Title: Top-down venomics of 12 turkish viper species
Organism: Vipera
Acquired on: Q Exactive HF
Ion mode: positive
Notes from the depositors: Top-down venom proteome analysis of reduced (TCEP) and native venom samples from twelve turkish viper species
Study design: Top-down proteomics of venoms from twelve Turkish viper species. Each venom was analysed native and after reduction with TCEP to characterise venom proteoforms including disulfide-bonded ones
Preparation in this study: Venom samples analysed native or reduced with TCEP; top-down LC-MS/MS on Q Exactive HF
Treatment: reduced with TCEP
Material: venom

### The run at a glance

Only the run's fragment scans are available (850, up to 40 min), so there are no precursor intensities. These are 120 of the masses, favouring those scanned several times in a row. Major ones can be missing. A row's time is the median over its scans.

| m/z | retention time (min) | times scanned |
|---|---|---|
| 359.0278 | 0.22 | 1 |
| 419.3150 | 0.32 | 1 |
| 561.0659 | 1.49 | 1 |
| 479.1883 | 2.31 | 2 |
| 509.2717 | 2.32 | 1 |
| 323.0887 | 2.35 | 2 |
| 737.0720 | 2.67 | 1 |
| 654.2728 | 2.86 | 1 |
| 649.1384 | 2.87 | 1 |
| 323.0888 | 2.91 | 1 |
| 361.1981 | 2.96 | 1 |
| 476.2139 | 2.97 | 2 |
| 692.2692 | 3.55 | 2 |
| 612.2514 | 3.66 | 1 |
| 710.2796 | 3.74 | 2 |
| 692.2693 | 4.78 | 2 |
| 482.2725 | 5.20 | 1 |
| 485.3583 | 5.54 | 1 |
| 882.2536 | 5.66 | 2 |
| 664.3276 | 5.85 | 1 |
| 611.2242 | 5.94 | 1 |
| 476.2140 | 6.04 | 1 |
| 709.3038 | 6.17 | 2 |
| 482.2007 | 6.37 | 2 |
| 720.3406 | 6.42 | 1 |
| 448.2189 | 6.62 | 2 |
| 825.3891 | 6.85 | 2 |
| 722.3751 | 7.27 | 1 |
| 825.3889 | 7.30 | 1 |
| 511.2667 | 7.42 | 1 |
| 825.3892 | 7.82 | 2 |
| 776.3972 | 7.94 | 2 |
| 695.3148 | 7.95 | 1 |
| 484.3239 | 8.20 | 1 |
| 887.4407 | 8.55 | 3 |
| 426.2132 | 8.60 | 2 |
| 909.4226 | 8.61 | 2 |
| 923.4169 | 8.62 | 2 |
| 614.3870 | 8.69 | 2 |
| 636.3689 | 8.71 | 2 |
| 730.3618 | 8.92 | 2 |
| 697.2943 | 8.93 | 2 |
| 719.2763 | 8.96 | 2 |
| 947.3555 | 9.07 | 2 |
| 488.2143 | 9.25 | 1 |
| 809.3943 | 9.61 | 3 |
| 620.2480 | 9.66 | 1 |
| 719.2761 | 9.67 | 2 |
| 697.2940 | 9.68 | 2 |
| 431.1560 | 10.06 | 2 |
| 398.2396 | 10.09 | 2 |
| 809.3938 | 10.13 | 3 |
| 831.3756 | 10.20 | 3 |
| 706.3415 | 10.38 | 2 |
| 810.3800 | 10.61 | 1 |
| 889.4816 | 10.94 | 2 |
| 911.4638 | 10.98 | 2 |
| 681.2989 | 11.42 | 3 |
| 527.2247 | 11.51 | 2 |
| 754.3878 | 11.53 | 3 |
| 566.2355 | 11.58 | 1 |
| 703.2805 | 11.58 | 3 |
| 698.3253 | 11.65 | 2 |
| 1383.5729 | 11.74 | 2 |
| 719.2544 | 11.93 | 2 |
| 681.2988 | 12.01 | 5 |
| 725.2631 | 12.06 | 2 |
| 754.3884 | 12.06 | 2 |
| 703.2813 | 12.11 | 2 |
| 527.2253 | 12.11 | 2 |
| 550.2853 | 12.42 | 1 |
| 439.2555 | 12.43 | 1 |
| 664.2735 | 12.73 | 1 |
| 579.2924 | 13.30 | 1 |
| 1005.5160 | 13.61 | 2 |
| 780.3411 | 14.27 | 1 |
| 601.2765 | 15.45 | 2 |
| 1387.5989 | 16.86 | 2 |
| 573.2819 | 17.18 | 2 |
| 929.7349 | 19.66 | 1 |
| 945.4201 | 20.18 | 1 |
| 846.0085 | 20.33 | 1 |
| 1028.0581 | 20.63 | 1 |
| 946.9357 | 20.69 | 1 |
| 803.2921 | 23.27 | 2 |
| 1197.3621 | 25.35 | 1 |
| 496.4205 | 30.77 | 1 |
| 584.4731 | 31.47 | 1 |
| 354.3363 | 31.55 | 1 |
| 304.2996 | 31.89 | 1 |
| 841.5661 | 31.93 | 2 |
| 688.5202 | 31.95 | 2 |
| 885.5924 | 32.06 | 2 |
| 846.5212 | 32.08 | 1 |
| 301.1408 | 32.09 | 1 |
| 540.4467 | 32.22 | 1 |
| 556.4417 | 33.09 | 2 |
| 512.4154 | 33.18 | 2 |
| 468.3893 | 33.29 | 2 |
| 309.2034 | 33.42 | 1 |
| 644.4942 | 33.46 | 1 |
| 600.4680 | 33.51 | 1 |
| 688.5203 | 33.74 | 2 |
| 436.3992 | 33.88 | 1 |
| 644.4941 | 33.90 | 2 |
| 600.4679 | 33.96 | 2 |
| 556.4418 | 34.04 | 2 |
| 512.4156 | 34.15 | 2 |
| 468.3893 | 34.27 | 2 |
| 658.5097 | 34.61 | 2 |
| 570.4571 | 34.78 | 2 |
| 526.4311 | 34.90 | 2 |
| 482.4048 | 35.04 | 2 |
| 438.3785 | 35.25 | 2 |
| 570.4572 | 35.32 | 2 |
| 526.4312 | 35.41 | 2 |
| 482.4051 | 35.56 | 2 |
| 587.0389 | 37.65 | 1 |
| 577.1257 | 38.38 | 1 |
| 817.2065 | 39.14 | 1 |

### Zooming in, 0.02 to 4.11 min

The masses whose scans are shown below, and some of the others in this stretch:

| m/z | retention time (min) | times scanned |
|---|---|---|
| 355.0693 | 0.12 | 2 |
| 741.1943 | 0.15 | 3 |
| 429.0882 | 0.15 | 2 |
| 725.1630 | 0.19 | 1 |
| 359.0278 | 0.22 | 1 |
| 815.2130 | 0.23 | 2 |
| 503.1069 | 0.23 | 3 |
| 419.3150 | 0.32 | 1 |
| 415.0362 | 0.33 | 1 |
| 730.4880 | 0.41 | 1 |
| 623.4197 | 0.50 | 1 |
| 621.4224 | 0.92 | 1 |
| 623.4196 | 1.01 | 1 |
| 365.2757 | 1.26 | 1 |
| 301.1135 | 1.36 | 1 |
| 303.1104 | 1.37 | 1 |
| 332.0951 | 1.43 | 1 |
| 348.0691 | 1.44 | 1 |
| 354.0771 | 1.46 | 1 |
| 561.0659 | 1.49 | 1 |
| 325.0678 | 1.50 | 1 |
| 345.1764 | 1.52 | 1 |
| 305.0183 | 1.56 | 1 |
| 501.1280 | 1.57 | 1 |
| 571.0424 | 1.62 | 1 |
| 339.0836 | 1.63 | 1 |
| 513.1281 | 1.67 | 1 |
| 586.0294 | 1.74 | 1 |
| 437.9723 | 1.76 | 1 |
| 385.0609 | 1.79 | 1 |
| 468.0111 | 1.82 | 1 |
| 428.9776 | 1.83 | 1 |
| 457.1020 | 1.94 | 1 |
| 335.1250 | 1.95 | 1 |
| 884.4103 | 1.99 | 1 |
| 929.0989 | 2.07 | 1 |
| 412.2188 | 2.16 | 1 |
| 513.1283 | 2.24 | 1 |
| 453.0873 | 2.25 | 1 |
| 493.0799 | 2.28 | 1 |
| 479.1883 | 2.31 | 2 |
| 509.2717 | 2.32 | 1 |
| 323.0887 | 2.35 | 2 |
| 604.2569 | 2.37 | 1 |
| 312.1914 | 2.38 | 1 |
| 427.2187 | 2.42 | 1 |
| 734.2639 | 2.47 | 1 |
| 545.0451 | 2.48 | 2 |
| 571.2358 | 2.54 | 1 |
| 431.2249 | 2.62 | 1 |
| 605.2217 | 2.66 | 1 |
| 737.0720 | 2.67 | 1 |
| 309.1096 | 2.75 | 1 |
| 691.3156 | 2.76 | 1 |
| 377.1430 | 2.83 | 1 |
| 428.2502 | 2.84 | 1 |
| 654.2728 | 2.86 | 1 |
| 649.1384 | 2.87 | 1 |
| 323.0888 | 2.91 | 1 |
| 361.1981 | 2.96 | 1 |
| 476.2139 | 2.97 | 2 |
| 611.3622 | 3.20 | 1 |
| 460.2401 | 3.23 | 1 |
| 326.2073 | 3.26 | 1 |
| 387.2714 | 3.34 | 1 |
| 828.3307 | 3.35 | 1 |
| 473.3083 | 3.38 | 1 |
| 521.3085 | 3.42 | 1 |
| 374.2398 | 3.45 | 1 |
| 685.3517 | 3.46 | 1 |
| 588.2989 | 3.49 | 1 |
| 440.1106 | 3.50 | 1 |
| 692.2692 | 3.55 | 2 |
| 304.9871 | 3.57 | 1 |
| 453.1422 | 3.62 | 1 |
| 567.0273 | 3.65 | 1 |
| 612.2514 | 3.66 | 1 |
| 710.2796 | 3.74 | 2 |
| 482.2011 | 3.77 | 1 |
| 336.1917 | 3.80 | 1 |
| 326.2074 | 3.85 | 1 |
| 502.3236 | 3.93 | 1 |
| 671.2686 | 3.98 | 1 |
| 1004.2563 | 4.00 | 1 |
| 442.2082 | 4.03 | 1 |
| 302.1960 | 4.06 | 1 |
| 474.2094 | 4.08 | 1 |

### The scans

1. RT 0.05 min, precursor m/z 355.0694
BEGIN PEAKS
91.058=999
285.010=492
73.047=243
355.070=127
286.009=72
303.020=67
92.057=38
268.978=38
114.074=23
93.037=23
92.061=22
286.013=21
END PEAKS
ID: Reads as siloxane background ion.

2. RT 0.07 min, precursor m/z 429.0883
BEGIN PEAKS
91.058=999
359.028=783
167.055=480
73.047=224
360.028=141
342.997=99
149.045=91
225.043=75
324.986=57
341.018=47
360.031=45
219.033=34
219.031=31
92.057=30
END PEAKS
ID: Reads as siloxane background ion.

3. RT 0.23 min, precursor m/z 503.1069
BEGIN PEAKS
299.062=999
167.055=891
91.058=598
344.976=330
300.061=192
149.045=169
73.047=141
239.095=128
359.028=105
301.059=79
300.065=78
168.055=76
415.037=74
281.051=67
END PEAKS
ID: Reads as siloxane background ion.

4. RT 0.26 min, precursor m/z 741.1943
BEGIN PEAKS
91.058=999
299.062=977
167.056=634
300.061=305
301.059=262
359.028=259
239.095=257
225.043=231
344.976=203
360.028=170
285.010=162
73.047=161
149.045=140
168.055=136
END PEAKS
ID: Reads as siloxane background ion.

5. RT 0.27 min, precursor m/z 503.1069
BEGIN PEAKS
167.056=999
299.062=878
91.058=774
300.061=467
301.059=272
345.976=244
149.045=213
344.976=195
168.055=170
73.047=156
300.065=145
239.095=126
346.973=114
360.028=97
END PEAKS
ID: Reads as siloxane background ion.

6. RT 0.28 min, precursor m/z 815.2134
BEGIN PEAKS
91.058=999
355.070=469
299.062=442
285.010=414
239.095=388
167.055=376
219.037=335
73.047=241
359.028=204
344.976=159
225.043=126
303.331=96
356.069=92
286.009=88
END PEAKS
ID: Reads as siloxane background ion.

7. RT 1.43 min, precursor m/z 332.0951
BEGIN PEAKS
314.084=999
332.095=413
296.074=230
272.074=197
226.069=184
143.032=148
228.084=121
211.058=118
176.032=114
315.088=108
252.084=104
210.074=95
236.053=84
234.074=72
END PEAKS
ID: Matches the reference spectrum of N-acetylneuraminate. Formula C11H19NO9, ion [M+Na]+, structure CC(O)=NC1C(O)CC(O)(C(=O)O)OC1C(O)C(O)CO. (Organic oxygen compounds > Organooxygen compounds).
Peak formulas, by exact mass: 332.095 C11H19NNaO9+ (precursor) | 314.084 C11H17NNaO8+ | 272.074 C9H15NNaO7+ | 252.084 C10H15NNaO5+ | 228.084 C8H15NNaO5+ | 226.069 C8H13NNaO5+ | 211.058 C8H12NaO5+ | 210.074 C8H13NNaO4+ | 143.032 C4H8NaO4+

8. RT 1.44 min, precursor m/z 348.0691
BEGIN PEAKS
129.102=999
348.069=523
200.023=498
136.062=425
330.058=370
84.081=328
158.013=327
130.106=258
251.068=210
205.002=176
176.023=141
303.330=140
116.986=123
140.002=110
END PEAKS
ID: Elutes with scan 7, and the two masses fit one molecule, C11H19NO9, as [M+Na]+ there and [M+K]+ here. From this scan alone: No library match. Formula candidates: C10H15N5O7P+, score 0.09. Fragments with one fitting formula: 129.102 C6H13N2O+, 84.081 C5H10N+.

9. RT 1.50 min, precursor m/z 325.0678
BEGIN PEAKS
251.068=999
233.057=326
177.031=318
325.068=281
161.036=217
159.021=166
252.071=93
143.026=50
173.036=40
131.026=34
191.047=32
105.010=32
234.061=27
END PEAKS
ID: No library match. Formula candidates: C11H18O9P+, score 0.77; C13H18KO7+, score 0.11. If right, neutral C11H17O9P, [M+H]+. Assuming C11H18O9P+: fragments: 251.068 C9H16O6P+, 233.057 C9H14O5P+, 177.031 C6H10O4P+, 173.036 C7H10O3P+, 161.036 C6H10O3P+, 159.021 C6H8O3P+. Losses from the precursor: C2H2O3 to 251.068.

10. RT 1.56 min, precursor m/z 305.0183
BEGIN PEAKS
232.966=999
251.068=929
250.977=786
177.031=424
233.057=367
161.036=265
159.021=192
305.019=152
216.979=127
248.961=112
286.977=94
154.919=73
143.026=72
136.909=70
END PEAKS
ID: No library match. Formula: undetermined.

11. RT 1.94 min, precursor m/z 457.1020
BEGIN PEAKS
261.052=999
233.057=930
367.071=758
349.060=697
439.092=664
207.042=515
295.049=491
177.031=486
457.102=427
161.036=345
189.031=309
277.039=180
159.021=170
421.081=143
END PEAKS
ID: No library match. Formula: undetermined. Losses from the precursor: H2O to 439.092, 2 H2O to 421.081, C6H10O5 to 295.049, C6H12O6 to 277.039.

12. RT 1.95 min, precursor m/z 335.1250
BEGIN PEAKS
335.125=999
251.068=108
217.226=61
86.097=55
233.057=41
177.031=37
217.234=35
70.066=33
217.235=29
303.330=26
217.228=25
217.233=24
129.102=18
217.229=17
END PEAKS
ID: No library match. Formula: undetermined. Fragments with one fitting formula: 129.102 C6H13N2O+, 86.097 C5H12N+, 70.066 C4H8N+.

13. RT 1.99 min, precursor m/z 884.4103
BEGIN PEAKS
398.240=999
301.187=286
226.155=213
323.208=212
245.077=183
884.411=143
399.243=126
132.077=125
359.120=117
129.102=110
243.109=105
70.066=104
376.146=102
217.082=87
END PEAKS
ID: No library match. Formula: undetermined. Fragments with one fitting formula: 129.102 C6H13N2O+, 70.066 C4H8N+.

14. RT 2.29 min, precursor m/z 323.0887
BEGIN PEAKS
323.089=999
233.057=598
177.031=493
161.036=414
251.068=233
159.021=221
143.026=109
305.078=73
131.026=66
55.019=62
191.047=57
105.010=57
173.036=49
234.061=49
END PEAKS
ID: Reads as metal adduct ion.

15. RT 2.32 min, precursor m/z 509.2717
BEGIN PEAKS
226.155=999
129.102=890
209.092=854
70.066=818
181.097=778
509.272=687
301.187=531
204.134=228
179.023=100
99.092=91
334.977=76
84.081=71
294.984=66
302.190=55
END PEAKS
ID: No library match. Formula candidates: C23H37N6O7+, score 0.24. Fragments with one fitting formula: 129.102 C6H13N2O+, 99.092 C5H11N2+, 84.081 C5H10N+, 70.066 C4H8N+.

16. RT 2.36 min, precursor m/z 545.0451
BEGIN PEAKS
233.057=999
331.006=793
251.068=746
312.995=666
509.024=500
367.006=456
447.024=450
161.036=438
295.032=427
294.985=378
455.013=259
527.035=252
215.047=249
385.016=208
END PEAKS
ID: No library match. Formula candidates: C22H19NaO13P+, score 0.29. Losses from the precursor: 2 H2O to 509.024.

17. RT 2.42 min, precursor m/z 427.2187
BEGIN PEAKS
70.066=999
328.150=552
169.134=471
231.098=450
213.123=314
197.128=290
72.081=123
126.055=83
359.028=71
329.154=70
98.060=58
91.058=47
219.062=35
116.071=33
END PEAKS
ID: Ion C19H31N4O7+, likely [M+H]+ of C19H30N4O7; structure open.
Peak formulas, by exact mass: 328.150 C14H22N3O6+ | 231.098 C9H15N2O5+ | 213.123 C10H17N2O3+ | 197.128 C10H17N2O2+ | 169.134 C9H17N2O+ | 126.055 C6H8NO2+ | 98.060 C5H8NO+ | 72.081 C4H10N+ | 70.066 C4H8N+
Possible structures for C19H30N4O7 [M+H]+ (probability): 0.05 CC(C)C(N)C(=O)N1CCCC1C(=O)N1CCCC1C(=O)NC(CC(=O)O)C(=O)O (in silico) | 0.04 Asp-Val-Pro-Pro, CC(C)C(NC(=O)C(N)CC(=O)O)C(=O)N1CCCC1C(=O)N1CCCC1C(=O)O | 0.03 CC(C)C(N)C(=O)NC(CC(=O)O)C(=O)N1CCCC1C(=O)N1CCCC1C(=O)O (in silico) | 0.88 not listed

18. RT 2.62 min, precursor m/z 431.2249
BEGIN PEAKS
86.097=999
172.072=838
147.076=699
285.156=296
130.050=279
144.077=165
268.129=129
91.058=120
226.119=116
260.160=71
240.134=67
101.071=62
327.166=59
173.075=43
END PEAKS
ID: Tentative composition C17H31N6O7+.
Peak formulas, by exact mass: 327.166 C14H23N4O5+ | 285.156 C12H21N4O4+ | 268.129 C12H18N3O4+ | 260.160 C11H22N3O4+ | 240.134 C11H18N3O3+ | 226.119 C10H16N3O3+ | 172.072 C6H10N3O3+ | 147.076 C5H11N2O3+ | 144.077 C5H10N3O2+ | 130.050 C5H8NO3+ | 101.071 C4H9N2O+ | 86.097 C5H12N+

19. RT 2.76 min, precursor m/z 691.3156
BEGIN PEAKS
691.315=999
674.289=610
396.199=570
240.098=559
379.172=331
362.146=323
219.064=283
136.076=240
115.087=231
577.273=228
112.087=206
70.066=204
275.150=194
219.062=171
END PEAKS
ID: Tentative composition C29H43N10O10+.
Peak formulas, by exact mass: 691.315 C29H43N10O10+ (precursor) | 674.289 C29H40N9O10+ | 240.098 C10H14N3O4+ | 219.064 C8H7N6O2+ | 219.062 C7H11N2O6+ | 136.076 C8H10NO+ | 115.087 C5H11N2O+ | 112.087 C5H10N3+ | 70.066 C4H8N+

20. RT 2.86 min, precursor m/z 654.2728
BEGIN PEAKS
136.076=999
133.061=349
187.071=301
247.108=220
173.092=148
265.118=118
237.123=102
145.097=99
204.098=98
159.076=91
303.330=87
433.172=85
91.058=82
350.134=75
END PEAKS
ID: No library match. Formula candidates: C26H44N3O16+, score 0.18. Fragments with one fitting formula: 173.092 C7H13N2O3+, 159.076 C6H11N2O3+, 145.097 C6H13N2O2+.

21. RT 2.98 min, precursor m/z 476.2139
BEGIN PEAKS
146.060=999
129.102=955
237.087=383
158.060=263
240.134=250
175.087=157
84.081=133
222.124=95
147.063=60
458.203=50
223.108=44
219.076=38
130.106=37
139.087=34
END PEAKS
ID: Ion C22H30N5O7+, likely [M+H]+ of C22H29N5O7; structure open.
Peak formulas, by exact mass: 458.203 C22H28N5O6+ | 240.134 C11H18N3O3+ | 237.087 C11H13N2O4+ | 223.108 C11H15N2O3+ | 222.124 C11H16N3O2+ | 175.087 C10H11N2O+ | 158.060 C10H8NO+ | 146.060 C9H8NO+ | 129.102 C6H13N2O+ | 84.081 C5H10N+
Possible structures for C22H29N5O7 [M+H]+ (probability): 0.19 NCCCCC(NC(=O)C1CCC(=O)N1)C(=O)NC(CC1(O)C(=O)Nc2ccccc21)C(=O)O (in silico) | 0.81 not listed

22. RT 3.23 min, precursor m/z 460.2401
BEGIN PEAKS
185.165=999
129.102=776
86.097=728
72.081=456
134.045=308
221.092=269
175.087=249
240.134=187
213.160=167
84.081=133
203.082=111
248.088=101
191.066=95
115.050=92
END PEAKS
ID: Ion C19H34N5O8+, likely [M+H]+ of C19H33N5O8; structure open. Likely class: Polypeptides.
Peak formulas, by exact mass: 248.088 C8H14N3O6+ | 240.134 C11H18N3O3+ | 221.092 C11H13N2O3+ | 213.160 C11H21N2O2+ | 203.082 C11H11N2O2+ | 191.066 C6H11N2O5+ | 185.165 C10H21N2O+ | 175.087 C10H11N2O+ | 134.045 C4H8NO4+ | 129.102 C6H13N2O+ | 115.050 C4H7N2O2+ | 86.097 C5H12N+ | 84.081 C5H10N+ | 72.081 C4H10N+

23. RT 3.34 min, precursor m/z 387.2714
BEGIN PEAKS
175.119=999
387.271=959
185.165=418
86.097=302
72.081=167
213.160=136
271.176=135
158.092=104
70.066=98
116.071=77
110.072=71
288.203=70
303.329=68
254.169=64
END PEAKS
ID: [M+H]+ of C17H34N6O4; a weak lead is VIR, CCC(C)C(NC(=O)C(N)C(C)C)C(=O)NC(CCCN=C(N)N)C(=O)O or something close to it. Likely class: Polypeptides.
Peak formulas, by exact mass: 387.271 C17H35N6O4+ (precursor) | 288.203 C12H26N5O3+ | 271.176 C12H23N4O3+ | 213.160 C11H21N2O2+ | 185.165 C10H21N2O+ | 175.119 C6H15N4O2+ | 158.092 C6H12N3O2+ | 116.071 C5H10NO2+ | 110.072 C5H8N3+ | 86.097 C5H12N+ | 72.081 C4H10N+ | 70.066 C4H8N+
Possible structures for C17H34N6O4 [M+H]+ (probability): 0.09 VIR, CCC(C)C(NC(=O)C(N)C(C)C)C(=O)NC(CCCN=C(N)N)C(=O)O | 0.09 valylleucylarginine, CC(C)CC(NC(=O)C(N)C(C)C)C(=O)NC(CCCN=C(N)N)C(=O)O | 0.82 not listed

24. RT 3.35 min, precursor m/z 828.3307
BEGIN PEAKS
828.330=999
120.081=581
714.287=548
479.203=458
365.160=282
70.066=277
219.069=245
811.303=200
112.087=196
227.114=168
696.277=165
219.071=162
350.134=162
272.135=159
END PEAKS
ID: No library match. Formula: undetermined. Fragments with one fitting formula: 120.081 C8H10N+, 112.087 C5H10N3+, 70.066 C4H8N+.

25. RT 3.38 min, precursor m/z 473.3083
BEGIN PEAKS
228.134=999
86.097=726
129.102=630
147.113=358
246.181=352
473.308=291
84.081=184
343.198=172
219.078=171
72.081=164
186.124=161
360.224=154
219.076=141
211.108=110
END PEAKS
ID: Ion C21H41N6O6+, likely [M+H]+ of C21H40N6O6; structure open. Likely class: Polypeptides.
Peak formulas, by exact mass: 473.308 C21H41N6O6+ (precursor) | 360.224 C15H30N5O5+ | 343.198 C15H27N4O5+ | 246.181 C11H24N3O3+ | 228.134 C10H18N3O3+ | 219.078 C11H11N2O3+ | 219.076 C11H11N2O3+ | 211.108 C10H15N2O3+ | 186.124 C8H16N3O2+ | 147.113 C6H15N2O2+ | 129.102 C6H13N2O+ | 86.097 C5H12N+ | 84.081 C5H10N+ | 72.081 C4H10N+
Possible structures for C21H40N6O6 [M+H]+ (probability): 0.17 CCC(C)C(N)C(=O)NC(CC(N)=O)C(=O)NC(C(=O)NC(CCCCN)C(=O)O)C(C)C (in silico) | 0.83 not listed

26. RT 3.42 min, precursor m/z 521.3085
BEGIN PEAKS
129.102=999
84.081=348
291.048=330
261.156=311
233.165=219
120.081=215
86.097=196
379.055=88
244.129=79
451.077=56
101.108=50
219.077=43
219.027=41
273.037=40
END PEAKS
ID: Ion C25H41N6O6+, likely [M+H]+ of C25H40N6O6; structure open. Likely class: Polypeptides.
Peak formulas, by exact mass: 261.156 C10H21N4O4+ | 244.129 C10H18N3O4+ | 233.165 C14H21N2O+ | 219.077 C11H11N2O3+ | 129.102 C6H13N2O+ | 120.081 C8H10N+ | 101.108 C5H13N2+ | 86.097 C5H12N+ | 84.081 C5H10N+

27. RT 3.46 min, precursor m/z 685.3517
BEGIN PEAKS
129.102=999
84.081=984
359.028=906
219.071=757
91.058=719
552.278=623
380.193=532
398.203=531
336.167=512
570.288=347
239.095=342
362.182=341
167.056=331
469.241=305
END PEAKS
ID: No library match. Formula: undetermined. Fragments with one fitting formula: 129.102 C6H13N2O+, 84.081 C5H10N+.

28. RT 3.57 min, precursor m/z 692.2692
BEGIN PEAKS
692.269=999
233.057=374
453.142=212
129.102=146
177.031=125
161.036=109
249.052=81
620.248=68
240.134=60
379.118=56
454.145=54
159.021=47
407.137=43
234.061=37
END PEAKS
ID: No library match. Formula: undetermined. Fragments with one fitting formula: 129.102 C6H13N2O+.

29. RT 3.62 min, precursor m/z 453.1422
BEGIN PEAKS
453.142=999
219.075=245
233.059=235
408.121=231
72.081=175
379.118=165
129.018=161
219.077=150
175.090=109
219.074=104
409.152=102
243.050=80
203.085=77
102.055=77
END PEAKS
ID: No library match. Formula: undetermined. Fragments with one fitting formula: 102.055 C4H8NO2+, 72.081 C4H10N+.

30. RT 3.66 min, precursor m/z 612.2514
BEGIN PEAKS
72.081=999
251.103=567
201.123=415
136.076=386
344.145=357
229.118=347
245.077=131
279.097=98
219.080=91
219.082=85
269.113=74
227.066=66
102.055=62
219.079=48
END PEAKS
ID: Tentative composition C26H38N5O12+.
Peak formulas, by exact mass: 344.145 C14H22N3O7+ | 279.097 C13H15N2O5+ | 269.113 C12H17N2O5+ | 251.103 C12H15N2O4+ | 245.077 C9H13N2O6+ | 229.118 C10H17N2O4+ | 227.066 C9H11N2O5+ | 219.080 C16H11O+ | 201.123 C9H17N2O3+ | 136.076 C8H10NO+ | 102.055 C4H8NO2+ | 72.081 C4H10N+

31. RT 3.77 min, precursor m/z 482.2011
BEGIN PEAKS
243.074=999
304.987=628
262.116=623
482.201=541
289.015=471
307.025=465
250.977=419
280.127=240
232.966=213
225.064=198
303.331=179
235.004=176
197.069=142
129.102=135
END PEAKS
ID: Ion C22H29N5NaO6+, likely [M+Na]+ of C22H29N5O6; structure open. Another ion of the same compound would help confirm this.
Peak formulas, by exact mass: 482.201 C22H29N5NaO6+ (precursor) | 225.064 C11H10N2NaO2+ | 197.069 C10H10N2NaO+ | 129.102 C6H13N2O+

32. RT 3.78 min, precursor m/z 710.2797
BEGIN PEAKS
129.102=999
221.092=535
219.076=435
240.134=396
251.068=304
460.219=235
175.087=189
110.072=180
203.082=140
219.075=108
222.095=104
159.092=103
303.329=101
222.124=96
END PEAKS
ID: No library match. Formula: undetermined. Fragments with one fitting formula: 159.092 C10H11N2+, 129.102 C6H13N2O+, 110.072 C5H8N3+.

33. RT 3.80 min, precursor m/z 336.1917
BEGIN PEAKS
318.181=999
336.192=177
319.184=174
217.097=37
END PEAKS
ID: Ion C17H26N3O4+, likely [M+H]+ of C17H25N3O4; structure open.
Peak formulas, by exact mass: 336.192 C17H26N3O4+ (precursor) | 318.181 C17H24N3O3+

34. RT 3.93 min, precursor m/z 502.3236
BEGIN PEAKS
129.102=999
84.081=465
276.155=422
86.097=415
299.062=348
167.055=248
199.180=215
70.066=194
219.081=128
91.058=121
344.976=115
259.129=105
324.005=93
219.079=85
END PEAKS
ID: Ion C23H44N5O7+, likely [M+H]+ of C23H43N5O7; structure open. Likely class: Polypeptides.
Peak formulas, by exact mass: 276.155 C11H22N3O5+ | 259.129 C11H19N2O5+ | 219.081 C16H11O+ | 199.180 C11H23N2O+ | 167.055 C5H11O6+ | 129.102 C6H13N2O+ | 86.097 C5H12N+ | 84.081 C5H10N+ | 70.066 C4H8N+

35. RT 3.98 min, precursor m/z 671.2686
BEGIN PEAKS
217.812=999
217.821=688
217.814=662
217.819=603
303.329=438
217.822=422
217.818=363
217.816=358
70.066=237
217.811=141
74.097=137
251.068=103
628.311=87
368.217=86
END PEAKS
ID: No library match. Formula: undetermined. Fragments with one fitting formula: 74.097 C4H12N+, 70.066 C4H8N+.

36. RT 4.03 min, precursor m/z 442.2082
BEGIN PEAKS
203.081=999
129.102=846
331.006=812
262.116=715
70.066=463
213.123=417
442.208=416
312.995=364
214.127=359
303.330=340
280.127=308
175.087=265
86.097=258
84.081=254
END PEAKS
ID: Tentative composition C22H28N5O5+. Another ion of the same compound would help confirm this.
Peak formulas, by exact mass: 442.208 C22H28N5O5+ (precursor) | 262.116 C8H16N5O5+ | 213.123 C10H17N2O3+ | 203.081 C11H11N2O2+ | 175.087 C10H11N2O+ | 129.102 C6H13N2O+ | 86.097 C5H12N+ | 84.081 C5H10N+ | 70.066 C4H8N+

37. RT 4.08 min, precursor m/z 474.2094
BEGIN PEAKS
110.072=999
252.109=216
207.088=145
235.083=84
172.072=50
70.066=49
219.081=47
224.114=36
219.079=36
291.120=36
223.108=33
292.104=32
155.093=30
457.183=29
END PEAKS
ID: Ion C21H28N7O6+, likely [M+H]+ of C21H27N7O6; structure open. Likely class: Polypeptides.
Peak formulas, by exact mass: 252.109 C10H14N5O3+ | 235.083 C10H11N4O3+ | 219.081 C16H11O+ | 172.072 C6H10N3O3+ | 110.072 C5H8N3+ | 70.066 C4H8N+
Possible structures for C21H27N7O6 [M+H]+ (probability): 0.10 NC(=O)CC(NC(=O)C(N)Cc1cnc[nH]1)C(=O)NCC(=O)NC(Cc1ccccc1)C(=O)O (in silico) | 0.90 not listed

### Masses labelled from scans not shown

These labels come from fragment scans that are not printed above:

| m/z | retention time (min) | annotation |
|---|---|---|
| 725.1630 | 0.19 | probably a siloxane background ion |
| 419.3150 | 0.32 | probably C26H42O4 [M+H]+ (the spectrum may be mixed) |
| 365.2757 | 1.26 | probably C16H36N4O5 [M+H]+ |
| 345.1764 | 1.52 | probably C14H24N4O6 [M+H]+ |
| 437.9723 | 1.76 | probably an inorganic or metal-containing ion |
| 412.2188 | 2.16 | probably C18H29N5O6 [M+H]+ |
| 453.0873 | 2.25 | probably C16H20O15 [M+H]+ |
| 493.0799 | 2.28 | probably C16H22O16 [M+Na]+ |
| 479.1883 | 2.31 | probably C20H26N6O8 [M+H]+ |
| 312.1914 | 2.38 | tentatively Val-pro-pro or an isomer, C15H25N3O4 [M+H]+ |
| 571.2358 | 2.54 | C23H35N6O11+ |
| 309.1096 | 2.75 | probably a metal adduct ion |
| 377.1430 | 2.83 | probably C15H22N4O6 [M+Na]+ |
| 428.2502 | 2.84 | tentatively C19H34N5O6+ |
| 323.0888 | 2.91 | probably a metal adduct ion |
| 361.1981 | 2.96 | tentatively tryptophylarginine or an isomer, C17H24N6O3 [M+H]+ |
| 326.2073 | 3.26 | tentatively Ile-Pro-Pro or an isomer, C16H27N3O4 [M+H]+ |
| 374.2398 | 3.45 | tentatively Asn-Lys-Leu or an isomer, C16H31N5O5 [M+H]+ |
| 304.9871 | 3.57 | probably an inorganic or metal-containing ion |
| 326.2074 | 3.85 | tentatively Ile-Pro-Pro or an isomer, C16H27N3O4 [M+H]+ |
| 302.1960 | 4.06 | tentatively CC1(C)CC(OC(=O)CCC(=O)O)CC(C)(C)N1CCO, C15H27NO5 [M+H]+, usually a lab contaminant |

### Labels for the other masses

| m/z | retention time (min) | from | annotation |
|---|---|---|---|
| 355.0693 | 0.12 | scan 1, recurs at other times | probably a siloxane background ion (perhaps background, or a peak's tail) |
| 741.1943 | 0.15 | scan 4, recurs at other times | probably a siloxane background ion (perhaps background, or a peak's tail) |
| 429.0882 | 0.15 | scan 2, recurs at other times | probably a siloxane background ion (perhaps background, or a peak's tail) |
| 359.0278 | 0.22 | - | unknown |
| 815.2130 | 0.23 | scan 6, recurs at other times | probably a siloxane background ion (perhaps background, or a peak's tail) |
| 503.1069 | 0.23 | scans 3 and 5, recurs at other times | probably a siloxane background ion (perhaps background, or a peak's tail) |
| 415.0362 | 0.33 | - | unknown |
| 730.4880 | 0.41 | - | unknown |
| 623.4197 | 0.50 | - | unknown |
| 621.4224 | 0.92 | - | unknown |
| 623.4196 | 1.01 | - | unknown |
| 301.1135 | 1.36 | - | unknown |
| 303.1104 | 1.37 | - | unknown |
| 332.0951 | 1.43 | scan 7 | putatively N-acetylneuraminate, C11H19NO9 [M+Na]+ |
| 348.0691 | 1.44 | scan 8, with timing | probably [M+K]+ of the molecule that gives 332.0951 (putatively N-acetylneuraminate) |
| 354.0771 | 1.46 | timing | probably [M+2Na-H]+ of the molecule that gives 332.0951 (putatively N-acetylneuraminate) |
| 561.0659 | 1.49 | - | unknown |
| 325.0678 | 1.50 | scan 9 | unknown |
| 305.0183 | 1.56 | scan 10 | unknown |
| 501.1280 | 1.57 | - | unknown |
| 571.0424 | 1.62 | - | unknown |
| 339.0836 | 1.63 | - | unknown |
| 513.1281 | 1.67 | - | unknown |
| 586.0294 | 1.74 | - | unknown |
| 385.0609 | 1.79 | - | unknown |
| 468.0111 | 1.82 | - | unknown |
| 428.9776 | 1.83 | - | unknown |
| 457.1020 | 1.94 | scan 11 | unknown |
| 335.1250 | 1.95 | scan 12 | unknown |
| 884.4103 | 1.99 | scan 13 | unknown |
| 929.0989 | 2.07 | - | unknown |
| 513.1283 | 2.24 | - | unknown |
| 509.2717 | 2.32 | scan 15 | unknown |
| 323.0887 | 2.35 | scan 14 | probably a metal adduct ion |
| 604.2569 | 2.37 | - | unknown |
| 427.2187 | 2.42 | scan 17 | probably C19H30N4O7 [M+H]+ |
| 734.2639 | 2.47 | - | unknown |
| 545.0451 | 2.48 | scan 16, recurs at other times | unknown (perhaps background, or a peak's tail) |
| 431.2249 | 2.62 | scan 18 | tentatively C17H31N6O7+ |
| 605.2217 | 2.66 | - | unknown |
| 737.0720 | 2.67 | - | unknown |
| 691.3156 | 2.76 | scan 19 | tentatively C29H43N10O10+ |
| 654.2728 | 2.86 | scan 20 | unknown |
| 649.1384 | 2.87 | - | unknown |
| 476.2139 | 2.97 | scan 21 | probably C22H29N5O7 [M+H]+ |
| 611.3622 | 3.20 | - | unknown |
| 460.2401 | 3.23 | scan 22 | probably C19H33N5O8 [M+H]+ |
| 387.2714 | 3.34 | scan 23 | tentatively VIR or an isomer, C17H34N6O4 [M+H]+ |
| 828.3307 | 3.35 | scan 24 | unknown |
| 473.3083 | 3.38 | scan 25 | probably C21H40N6O6 [M+H]+ |
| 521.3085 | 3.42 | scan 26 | probably C25H40N6O6 [M+H]+ |
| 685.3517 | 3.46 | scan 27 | unknown |
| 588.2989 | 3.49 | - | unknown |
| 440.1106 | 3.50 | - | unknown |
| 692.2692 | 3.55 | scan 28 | unknown |
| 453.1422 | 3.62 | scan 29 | unknown |
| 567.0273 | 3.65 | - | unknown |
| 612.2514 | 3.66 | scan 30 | tentatively C26H38N5O12+ |
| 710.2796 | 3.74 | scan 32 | unknown |
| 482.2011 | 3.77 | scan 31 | probably C22H29N5O6 [M+Na]+ |
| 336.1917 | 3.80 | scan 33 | probably C17H25N3O4 [M+H]+ |
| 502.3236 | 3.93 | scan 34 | probably C23H43N5O7 [M+H]+ |
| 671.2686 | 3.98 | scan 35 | unknown |
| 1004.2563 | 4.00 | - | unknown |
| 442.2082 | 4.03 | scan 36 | tentatively C22H28N5O5+ |
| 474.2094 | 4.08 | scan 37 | probably C21H27N7O6 [M+H]+ |

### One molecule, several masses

- At 1.43 min, 3 masses probably come from one molecule, putatively N-acetylneuraminate (C11H19NO9): 332.0951 [M+Na]+, 348.0691 [M+K]+ and 354.0771 [M+2Na-H]+.